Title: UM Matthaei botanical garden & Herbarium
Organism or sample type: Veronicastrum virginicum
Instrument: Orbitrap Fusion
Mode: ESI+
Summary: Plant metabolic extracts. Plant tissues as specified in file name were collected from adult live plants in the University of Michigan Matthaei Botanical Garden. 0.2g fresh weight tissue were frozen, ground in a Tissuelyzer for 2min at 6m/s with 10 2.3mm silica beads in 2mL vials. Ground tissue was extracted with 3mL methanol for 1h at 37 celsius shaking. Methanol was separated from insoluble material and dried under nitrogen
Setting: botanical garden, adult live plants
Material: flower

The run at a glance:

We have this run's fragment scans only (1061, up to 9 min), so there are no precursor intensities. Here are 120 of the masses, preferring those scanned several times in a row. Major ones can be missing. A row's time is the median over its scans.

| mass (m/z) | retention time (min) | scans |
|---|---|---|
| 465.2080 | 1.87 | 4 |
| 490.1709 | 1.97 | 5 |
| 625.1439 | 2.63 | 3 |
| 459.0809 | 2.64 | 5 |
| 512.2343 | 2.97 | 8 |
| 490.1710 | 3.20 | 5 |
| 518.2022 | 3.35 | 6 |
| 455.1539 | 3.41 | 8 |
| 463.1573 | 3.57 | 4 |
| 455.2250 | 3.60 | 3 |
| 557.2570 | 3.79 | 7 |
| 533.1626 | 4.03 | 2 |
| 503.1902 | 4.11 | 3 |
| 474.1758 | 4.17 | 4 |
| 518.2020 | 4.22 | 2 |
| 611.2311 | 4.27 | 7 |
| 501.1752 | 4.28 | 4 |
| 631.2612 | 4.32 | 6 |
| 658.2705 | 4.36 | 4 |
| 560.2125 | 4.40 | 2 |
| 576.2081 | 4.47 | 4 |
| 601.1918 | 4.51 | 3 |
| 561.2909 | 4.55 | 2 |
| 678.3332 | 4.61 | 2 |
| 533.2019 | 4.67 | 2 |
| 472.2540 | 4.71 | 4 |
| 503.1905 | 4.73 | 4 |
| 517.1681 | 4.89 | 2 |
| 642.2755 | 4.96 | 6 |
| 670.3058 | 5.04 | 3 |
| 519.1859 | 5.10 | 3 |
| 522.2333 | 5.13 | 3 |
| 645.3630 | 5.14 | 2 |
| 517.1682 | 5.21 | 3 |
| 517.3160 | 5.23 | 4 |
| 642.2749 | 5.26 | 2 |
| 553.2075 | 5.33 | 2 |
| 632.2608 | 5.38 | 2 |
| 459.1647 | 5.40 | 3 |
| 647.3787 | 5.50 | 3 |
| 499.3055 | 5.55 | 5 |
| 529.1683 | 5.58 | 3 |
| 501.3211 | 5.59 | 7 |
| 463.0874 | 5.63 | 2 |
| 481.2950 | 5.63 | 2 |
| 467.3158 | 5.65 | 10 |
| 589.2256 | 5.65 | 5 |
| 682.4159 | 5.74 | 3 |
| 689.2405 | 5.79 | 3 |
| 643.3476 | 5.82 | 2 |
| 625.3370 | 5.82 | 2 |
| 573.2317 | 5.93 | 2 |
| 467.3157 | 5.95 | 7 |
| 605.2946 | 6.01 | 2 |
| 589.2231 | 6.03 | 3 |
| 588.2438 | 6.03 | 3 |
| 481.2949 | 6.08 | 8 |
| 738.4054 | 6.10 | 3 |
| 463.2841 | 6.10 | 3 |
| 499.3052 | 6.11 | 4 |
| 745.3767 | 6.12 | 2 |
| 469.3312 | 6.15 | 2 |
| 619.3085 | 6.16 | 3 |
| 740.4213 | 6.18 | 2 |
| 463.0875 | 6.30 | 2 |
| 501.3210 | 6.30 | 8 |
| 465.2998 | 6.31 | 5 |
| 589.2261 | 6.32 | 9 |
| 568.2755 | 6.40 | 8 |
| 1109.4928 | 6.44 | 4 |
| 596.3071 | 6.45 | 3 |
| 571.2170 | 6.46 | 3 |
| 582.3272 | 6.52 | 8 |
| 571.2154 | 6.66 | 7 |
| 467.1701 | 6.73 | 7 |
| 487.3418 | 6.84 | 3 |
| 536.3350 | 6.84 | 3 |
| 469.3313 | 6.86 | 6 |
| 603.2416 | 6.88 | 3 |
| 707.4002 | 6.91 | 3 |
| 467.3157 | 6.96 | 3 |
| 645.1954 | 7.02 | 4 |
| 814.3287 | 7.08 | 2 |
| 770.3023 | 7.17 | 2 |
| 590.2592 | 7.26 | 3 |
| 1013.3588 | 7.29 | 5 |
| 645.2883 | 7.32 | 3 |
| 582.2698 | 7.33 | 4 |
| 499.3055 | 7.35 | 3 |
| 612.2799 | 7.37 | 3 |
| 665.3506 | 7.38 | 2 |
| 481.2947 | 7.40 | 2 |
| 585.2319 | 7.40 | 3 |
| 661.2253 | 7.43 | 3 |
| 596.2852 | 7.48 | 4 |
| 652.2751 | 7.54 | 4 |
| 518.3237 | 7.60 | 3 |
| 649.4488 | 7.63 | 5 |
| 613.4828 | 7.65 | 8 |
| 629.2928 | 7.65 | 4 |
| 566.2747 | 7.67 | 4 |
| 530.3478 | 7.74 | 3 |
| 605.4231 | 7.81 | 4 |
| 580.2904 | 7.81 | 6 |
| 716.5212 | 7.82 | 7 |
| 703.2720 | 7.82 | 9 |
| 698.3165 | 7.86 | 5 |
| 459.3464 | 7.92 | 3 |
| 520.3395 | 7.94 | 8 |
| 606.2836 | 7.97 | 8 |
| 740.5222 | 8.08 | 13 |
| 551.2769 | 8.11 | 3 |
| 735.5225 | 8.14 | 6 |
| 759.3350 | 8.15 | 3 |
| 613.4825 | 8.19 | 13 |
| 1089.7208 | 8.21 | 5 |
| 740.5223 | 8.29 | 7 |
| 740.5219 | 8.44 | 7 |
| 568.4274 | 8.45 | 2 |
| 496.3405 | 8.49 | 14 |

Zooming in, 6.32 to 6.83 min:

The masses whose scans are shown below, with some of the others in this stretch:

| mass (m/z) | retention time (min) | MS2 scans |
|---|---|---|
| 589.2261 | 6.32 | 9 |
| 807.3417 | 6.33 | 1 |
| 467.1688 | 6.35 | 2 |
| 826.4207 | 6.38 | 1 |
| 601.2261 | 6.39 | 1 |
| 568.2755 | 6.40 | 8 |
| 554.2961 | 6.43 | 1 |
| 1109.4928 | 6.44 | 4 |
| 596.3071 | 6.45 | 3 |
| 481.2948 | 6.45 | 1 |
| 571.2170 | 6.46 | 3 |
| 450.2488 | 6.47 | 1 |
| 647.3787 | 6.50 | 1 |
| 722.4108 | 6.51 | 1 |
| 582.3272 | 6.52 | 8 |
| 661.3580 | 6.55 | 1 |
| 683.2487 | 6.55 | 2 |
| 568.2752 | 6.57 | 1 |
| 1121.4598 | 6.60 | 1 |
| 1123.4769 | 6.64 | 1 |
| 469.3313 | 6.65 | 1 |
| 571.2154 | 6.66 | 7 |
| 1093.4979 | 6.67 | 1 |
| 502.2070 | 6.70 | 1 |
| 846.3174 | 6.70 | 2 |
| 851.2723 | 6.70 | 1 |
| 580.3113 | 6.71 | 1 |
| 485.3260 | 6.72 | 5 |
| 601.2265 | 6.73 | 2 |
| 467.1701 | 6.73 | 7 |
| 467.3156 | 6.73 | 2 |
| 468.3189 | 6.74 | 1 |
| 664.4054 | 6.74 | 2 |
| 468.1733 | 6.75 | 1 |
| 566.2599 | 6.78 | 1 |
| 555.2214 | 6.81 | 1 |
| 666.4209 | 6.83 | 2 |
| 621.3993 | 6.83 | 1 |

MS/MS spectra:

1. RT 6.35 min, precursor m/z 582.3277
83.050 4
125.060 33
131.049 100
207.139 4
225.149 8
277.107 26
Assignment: Ion C30H48NO10+, likely [M+NH4]+ of C30H44O10; structure open.
Annotated peaks:
83.050 C5H7O+
125.060 C7H9O2+
207.139 C13H19O2+
225.149 C13H21O3+
277.107 C15H17O5+

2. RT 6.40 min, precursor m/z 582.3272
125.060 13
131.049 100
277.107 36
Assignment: Ion C30H48NO10+, likely [M+NH4]+ of C30H44O10; structure open. Class: Prenol lipids.
Annotated peaks:
125.060 C7H9O2+
277.107 C15H17O5+

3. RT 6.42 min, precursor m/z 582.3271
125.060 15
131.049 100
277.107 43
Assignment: Ion C30H48NO10+, likely [M+NH4]+ of C30H44O10; structure open.
Annotated peaks:
125.060 C7H9O2+
277.107 C15H17O5+

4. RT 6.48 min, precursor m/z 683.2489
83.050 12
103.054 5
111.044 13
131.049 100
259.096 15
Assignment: Tentative formulas, best first: C39H39O11+, score 0.56. If right, neutral C39H38O11, [M+H]+. If C39H39O11+: assigned product ions: 259.096 C15H15O4+, 111.044 C6H7O2+, 103.054 C8H7+, 83.050 C5H7O+. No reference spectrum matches.

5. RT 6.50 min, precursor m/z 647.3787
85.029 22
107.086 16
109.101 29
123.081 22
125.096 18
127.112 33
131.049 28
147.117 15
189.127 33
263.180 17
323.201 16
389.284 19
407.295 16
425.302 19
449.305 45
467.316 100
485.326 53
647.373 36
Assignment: Ion formula C36H55O10+; adduct and structure open.
Annotated peaks:
85.029 C4H5O2+
107.086 C8H11+
109.101 C8H13+
123.081 C8H11O+
125.096 C8H13O+
127.112 C8H15O+
147.117 C11H15+
189.127 C13H17O+
263.180 C20H23+
323.201 C22H27O2+
389.284 C28H37O+
407.295 C28H39O2+
449.305 C30H41O3+
467.316 C30H43O4+
485.326 C30H45O5+
647.373 C36H55O10+ (precursor)

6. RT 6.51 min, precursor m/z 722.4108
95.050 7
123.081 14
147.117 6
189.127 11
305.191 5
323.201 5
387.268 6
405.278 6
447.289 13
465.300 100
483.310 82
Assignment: Ion C38H60NO12+, likely [M+NH4]+ of C38H56O12; structure open. Class: Steroids and steroid derivatives.
Structure candidates for C38H56O12 [M+NH4]+, most likely first:
CC(=O)OC(C)(C)C=CC(=O)C(C)C1C(O)CC2(C)C3CC=C4C(CC(OC5OC(CO)C(O)C(O)C5O)C(=O)C4(C)C)C3(C)C(=O)CC12C (in silico): 14%
CC(=O)OC(C)(C)C=CC(=O)C(C)(O)C1C(O)CC2(C)C3CC=C4C(C=C(OC5OC(CO)C(O)C(O)C5O)C(=O)C4(C)C)C3(C)CCC12C: 4%
not listed: 82%
Annotated peaks:
95.050 C6H7O+
123.081 C8H11O+
147.117 C11H15+
189.127 C13H17O+
305.191 C22H25O+
323.201 C22H27O2+
387.268 C28H35O+
405.278 C28H37O2+
465.300 C30H41O4+
483.310 C30H43O5+

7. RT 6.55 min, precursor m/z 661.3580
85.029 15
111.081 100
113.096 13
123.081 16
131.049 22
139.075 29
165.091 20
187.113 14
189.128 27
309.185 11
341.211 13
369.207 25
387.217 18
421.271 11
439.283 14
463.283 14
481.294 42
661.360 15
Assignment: Ion formula C36H53O11+; adduct and structure open. Class: Steroids and steroid derivatives.
Annotated peaks:
85.029 C4H5O2+
111.081 C7H11O+
113.096 C7H13O+
123.081 C8H11O+
139.075 C8H11O2+
165.091 C10H13O2+
187.113 C13H15O+
189.128 C13H17O+
309.185 C21H25O2+
341.211 C22H29O3+
369.207 C23H29O4+
387.217 C23H31O5+
439.283 C28H39O4+
481.294 C30H41O5+
661.360 C36H53O11+ (precursor)

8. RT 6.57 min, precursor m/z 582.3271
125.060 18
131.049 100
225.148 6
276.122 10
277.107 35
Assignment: Ion C30H48NO10+, likely [M+NH4]+ of C30H44O10; structure open. Class: Prenol lipids.
Annotated peaks:
125.060 C7H9O2+
225.148 C13H21O3+
276.122 C15H18NO4+
277.107 C15H17O5+

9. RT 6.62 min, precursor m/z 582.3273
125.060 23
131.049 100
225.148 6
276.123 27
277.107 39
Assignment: Tentative composition C30H48NO10+. Class: Prenol lipids.
Annotated peaks:
125.060 C7H9O2+
225.148 C13H21O3+
276.123 C15H18NO4+
277.107 C15H17O5+

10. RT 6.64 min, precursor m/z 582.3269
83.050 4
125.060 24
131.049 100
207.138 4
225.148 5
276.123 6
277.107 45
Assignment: Ion C30H48NO10+, likely [M+NH4]+ of C30H44O10; structure open. Class: Prenol lipids.
Annotated peaks:
83.050 C5H7O+
125.060 C7H9O2+
207.138 C13H19O2+
225.148 C13H21O3+
276.123 C15H18NO4+
277.107 C15H17O5+

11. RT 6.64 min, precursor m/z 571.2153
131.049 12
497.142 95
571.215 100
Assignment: Tentative formulas, best first: C25H35N2O13+, score 0.30. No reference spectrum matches.

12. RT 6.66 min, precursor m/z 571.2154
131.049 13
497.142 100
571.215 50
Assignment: Tentative formulas, best first: C28H36NaO11+, score 0.64. If right, neutral C28H36O11, [M+Na]+. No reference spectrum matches.

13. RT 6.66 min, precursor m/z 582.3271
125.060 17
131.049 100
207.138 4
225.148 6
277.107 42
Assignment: Ion C30H48NO10+, likely [M+NH4]+ of C30H44O10; structure open. Class: Prenol lipids.
Annotated peaks:
125.060 C7H9O2+
207.138 C13H19O2+
225.148 C13H21O3+
277.107 C15H17O5+

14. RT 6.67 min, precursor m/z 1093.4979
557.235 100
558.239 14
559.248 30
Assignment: Tentative composition C53H82KO21+. This ion alone may not settle the call. Some main peaks are unassigned, so the spectrum may be mixed.

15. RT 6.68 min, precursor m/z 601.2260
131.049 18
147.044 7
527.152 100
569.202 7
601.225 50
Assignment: Ion C29H38NaO12+, likely [M+Na]+ of C29H38O12; structure open.
Annotated peaks:
147.044 C9H7O2+
527.152 C25H28NaO11+ (loss of C4H10O)
569.202 C28H34NaO11+ (loss of CH4O)
601.225 C29H38NaO12+ (precursor)

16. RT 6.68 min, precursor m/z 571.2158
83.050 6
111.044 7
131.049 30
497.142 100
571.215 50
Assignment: Fragments with one fitting formula: 83.050 C5H7O+. Tentative formulas, best first: C25H35N2O13+, score 0.14. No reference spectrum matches.

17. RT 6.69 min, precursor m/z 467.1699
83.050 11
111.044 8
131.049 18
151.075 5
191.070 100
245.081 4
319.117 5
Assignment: Ion C26H27O8+, likely [M+H]+ of C26H26O8; structure open.
Structure candidates for C26H26O8 [M+H]+, most likely first:
COc1ccc(C=CC(=O)OC2COC3C(OC(=O)C=Cc4ccccc4)COC23)cc1OC (in silico): 14%
not listed: 86%
Annotated peaks:
83.050 C5H7O+
111.044 C6H7O2+
151.075 C9H11O2+
191.070 C11H11O3+
245.081 C14H13O4+
319.117 C17H19O6+

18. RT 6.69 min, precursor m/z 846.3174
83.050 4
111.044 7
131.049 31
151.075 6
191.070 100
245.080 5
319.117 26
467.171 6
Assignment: Tentative composition C41H52NO18+.
Annotated peaks:
83.050 C5H7O+
111.044 C6H7O2+
151.075 C9H11O2+
191.070 C11H11O3+
245.080 C14H13O4+
319.117 C17H19O6+
467.171 C26H27O8+

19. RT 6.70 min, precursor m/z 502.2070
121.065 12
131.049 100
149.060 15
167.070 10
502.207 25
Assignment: Tentative composition C26H32NO9+.
Annotated peaks:
121.065 C8H9O+
149.060 C9H9O2+
167.070 C9H11O3+
502.207 C26H32NO9+ (precursor)

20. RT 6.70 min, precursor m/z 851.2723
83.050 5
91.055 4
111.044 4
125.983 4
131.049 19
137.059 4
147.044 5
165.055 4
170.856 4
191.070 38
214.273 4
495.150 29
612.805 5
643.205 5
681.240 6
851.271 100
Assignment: Fragments with one fitting formula: 91.055 C7H7+, 83.050 C5H7O+. Formula: undetermined. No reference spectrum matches.

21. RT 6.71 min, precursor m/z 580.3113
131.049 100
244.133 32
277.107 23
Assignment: Tentative composition C30H46NO10+.
Annotated peaks:
244.133 C15H18NO2+
277.107 C15H17O5+

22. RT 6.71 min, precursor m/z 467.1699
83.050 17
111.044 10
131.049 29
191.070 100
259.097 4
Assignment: Ion C26H27O8+, likely [M+H]+ of C26H26O8; structure open.
Structure candidates for C26H26O8 [M+H]+, most likely first:
COc1ccc(C=CC(=O)OC2COC3C(OC(=O)C=Cc4ccccc4)COC23)cc1OC (in silico): 14%
not listed: 86%
Annotated peaks:
83.050 C5H7O+
111.044 C6H7O2+
191.070 C11H11O3+
259.097 C15H15O4+

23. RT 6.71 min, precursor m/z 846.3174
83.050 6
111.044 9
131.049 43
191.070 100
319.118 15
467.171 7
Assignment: Tentative composition C41H52NO18+.
Annotated peaks:
83.050 C5H7O+
111.044 C6H7O2+
191.070 C11H11O3+
319.118 C17H19O6+
467.171 C26H27O8+

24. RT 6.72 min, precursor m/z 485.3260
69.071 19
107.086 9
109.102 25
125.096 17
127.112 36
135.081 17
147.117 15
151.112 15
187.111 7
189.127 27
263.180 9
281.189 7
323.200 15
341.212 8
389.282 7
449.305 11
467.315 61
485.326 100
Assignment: Ion formula C30H45O5+; adduct and structure open. Class: Steroids and steroid derivatives.
Annotated peaks:
69.071 C5H9+
107.086 C8H11+
109.102 C8H13+
125.096 C8H13O+
127.112 C8H15O+
135.081 C9H11O+
147.117 C11H15+
151.112 C10H15O+
187.111 C13H15O+
189.127 C13H17O+
263.180 C20H23+
281.189 C20H25O+
323.200 C22H27O2+
341.212 C22H29O3+
449.305 C30H41O3+ (loss of 2 H2O)
467.315 C30H43O4+ (loss of H2O)
485.326 C30H45O5+ (precursor)

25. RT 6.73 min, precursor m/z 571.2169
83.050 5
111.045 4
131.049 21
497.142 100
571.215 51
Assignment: Tentative formulas, best first: C23H40O14P+, score 0.27. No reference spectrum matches.

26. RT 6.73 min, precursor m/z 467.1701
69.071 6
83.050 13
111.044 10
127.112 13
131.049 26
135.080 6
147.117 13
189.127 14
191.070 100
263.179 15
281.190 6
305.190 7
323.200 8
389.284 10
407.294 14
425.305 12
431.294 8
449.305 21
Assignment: Ion C26H27O8+, likely [M+H]+ of C26H26O8; structure open.
Structure candidates for C26H26O8 [M+H]+, most likely first:
COc1ccc(C=CC(=O)OC2COC3C(OC(=O)C=Cc4ccccc4)COC23)cc1OC (in silico): 14%
not listed: 86%
Annotated peaks:
69.071 C5H9+
83.050 C5H7O+
111.044 C6H7O2+
127.112 C8H15O+
135.080 C9H11O+
147.117 C11H15+
189.127 C13H17O+
191.070 C11H11O3+
263.179 C20H23+
305.190 C22H25O+

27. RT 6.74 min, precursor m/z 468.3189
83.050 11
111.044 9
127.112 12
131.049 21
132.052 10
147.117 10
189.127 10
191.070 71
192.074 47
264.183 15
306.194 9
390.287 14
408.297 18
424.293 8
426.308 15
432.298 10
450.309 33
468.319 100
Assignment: Ion formula C30H43O4+; adduct and structure open. The selected precursor is its M+1 isotope peak.

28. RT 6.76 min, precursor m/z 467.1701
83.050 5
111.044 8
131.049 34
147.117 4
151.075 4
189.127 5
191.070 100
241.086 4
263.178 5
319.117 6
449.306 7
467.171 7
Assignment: Ion C26H27O8+, likely [M+H]+ of C26H26O8; structure open.
Structure candidates for C26H26O8 [M+H]+, most likely first:
COc1ccc(C=CC(=O)OC2COC3C(OC(=O)C=Cc4ccccc4)COC23)cc1OC (in silico): 14%
not listed: 86%
Annotated peaks:
83.050 C5H7O+
111.044 C6H7O2+
147.117 C11H15+
151.075 C9H11O2+
189.127 C13H17O+
191.070 C11H11O3+
241.086 C15H13O3+
319.117 C17H19O6+
467.171 C26H27O8+ (precursor)

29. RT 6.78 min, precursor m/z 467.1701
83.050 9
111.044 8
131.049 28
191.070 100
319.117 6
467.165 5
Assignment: Ion C26H27O8+, likely [M+H]+ of C26H26O8; structure open.
Structure candidates for C26H26O8 [M+H]+, most likely first:
COc1ccc(C=CC(=O)OC2COC3C(OC(=O)C=Cc4ccccc4)COC23)cc1OC (in silico): 14%
not listed: 86%
Annotated peaks:
83.050 C5H7O+
111.044 C6H7O2+
191.070 C11H11O3+
319.117 C17H19O6+

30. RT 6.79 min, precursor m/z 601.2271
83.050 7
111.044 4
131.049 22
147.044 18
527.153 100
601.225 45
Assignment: Ion C29H38NaO12+, likely [M+Na]+ of C29H38O12; structure open.
Annotated peaks:
83.050 C5H7O+
111.044 C6H7O2+
147.044 C9H7O2+
527.153 C25H28NaO11+ (loss of C4H10O)
601.225 C29H38NaO12+ (precursor)

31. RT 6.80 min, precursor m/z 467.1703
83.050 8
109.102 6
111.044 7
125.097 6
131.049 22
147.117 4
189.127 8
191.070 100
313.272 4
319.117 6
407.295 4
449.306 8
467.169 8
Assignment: Ion C26H27O8+, likely [M+H]+ of C26H26O8; structure open.
Structure candidates for C26H26O8 [M+H]+, most likely first:
COc1ccc(C=CC(=O)OC2COC3C(OC(=O)C=Cc4ccccc4)COC23)cc1OC (in silico): 14%
not listed: 86%
Annotated peaks:
83.050 C5H7O+
109.102 C8H13+
111.044 C6H7O2+
125.097 C8H13O+
147.117 C11H15+
189.127 C13H17O+
191.070 C11H11O3+
319.117 C17H19O6+
467.169 C26H27O8+ (precursor)

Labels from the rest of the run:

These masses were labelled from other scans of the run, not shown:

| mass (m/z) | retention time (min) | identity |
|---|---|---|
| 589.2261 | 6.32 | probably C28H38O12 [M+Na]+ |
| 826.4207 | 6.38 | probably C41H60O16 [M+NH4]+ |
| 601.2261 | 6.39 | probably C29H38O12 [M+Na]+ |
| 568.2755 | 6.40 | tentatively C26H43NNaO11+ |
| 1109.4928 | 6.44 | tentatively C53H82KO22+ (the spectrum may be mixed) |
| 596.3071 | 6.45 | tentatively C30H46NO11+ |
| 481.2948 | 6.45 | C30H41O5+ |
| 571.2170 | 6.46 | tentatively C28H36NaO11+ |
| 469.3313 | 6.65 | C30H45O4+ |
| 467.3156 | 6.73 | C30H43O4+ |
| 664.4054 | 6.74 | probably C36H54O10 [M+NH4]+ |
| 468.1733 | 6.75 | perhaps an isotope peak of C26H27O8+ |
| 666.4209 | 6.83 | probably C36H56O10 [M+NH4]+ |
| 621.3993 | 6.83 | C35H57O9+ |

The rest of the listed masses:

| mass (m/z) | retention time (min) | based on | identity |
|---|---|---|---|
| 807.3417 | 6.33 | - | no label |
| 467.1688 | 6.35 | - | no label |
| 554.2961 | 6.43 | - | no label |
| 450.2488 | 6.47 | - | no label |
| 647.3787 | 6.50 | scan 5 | C36H55O10+ |
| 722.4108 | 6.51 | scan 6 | probably C38H56O12 [M+NH4]+ |
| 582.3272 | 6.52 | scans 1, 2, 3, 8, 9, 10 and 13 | probably C30H44O10 [M+NH4]+ |
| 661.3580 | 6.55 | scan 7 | C36H53O11+ |
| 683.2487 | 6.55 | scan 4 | no label |
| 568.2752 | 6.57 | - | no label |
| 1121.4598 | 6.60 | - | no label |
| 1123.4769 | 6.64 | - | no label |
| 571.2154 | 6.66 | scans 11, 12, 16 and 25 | no label |
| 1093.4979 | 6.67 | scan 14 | tentatively C53H82KO21+ (the spectrum may be mixed) |
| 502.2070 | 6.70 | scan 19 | tentatively C26H32NO9+ |
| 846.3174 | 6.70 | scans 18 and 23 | tentatively C41H52NO18+ |
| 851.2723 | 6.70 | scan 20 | no label |
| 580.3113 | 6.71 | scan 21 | tentatively C30H46NO10+ |
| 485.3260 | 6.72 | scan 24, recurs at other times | C30H45O5+ (perhaps background, or a peak's tail) |
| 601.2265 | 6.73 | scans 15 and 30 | probably C29H38O12 [M+Na]+ |
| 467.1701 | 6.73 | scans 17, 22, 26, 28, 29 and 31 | probably C26H26O8 [M+H]+ |
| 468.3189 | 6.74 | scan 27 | perhaps an isotope peak of C30H43O4+ |
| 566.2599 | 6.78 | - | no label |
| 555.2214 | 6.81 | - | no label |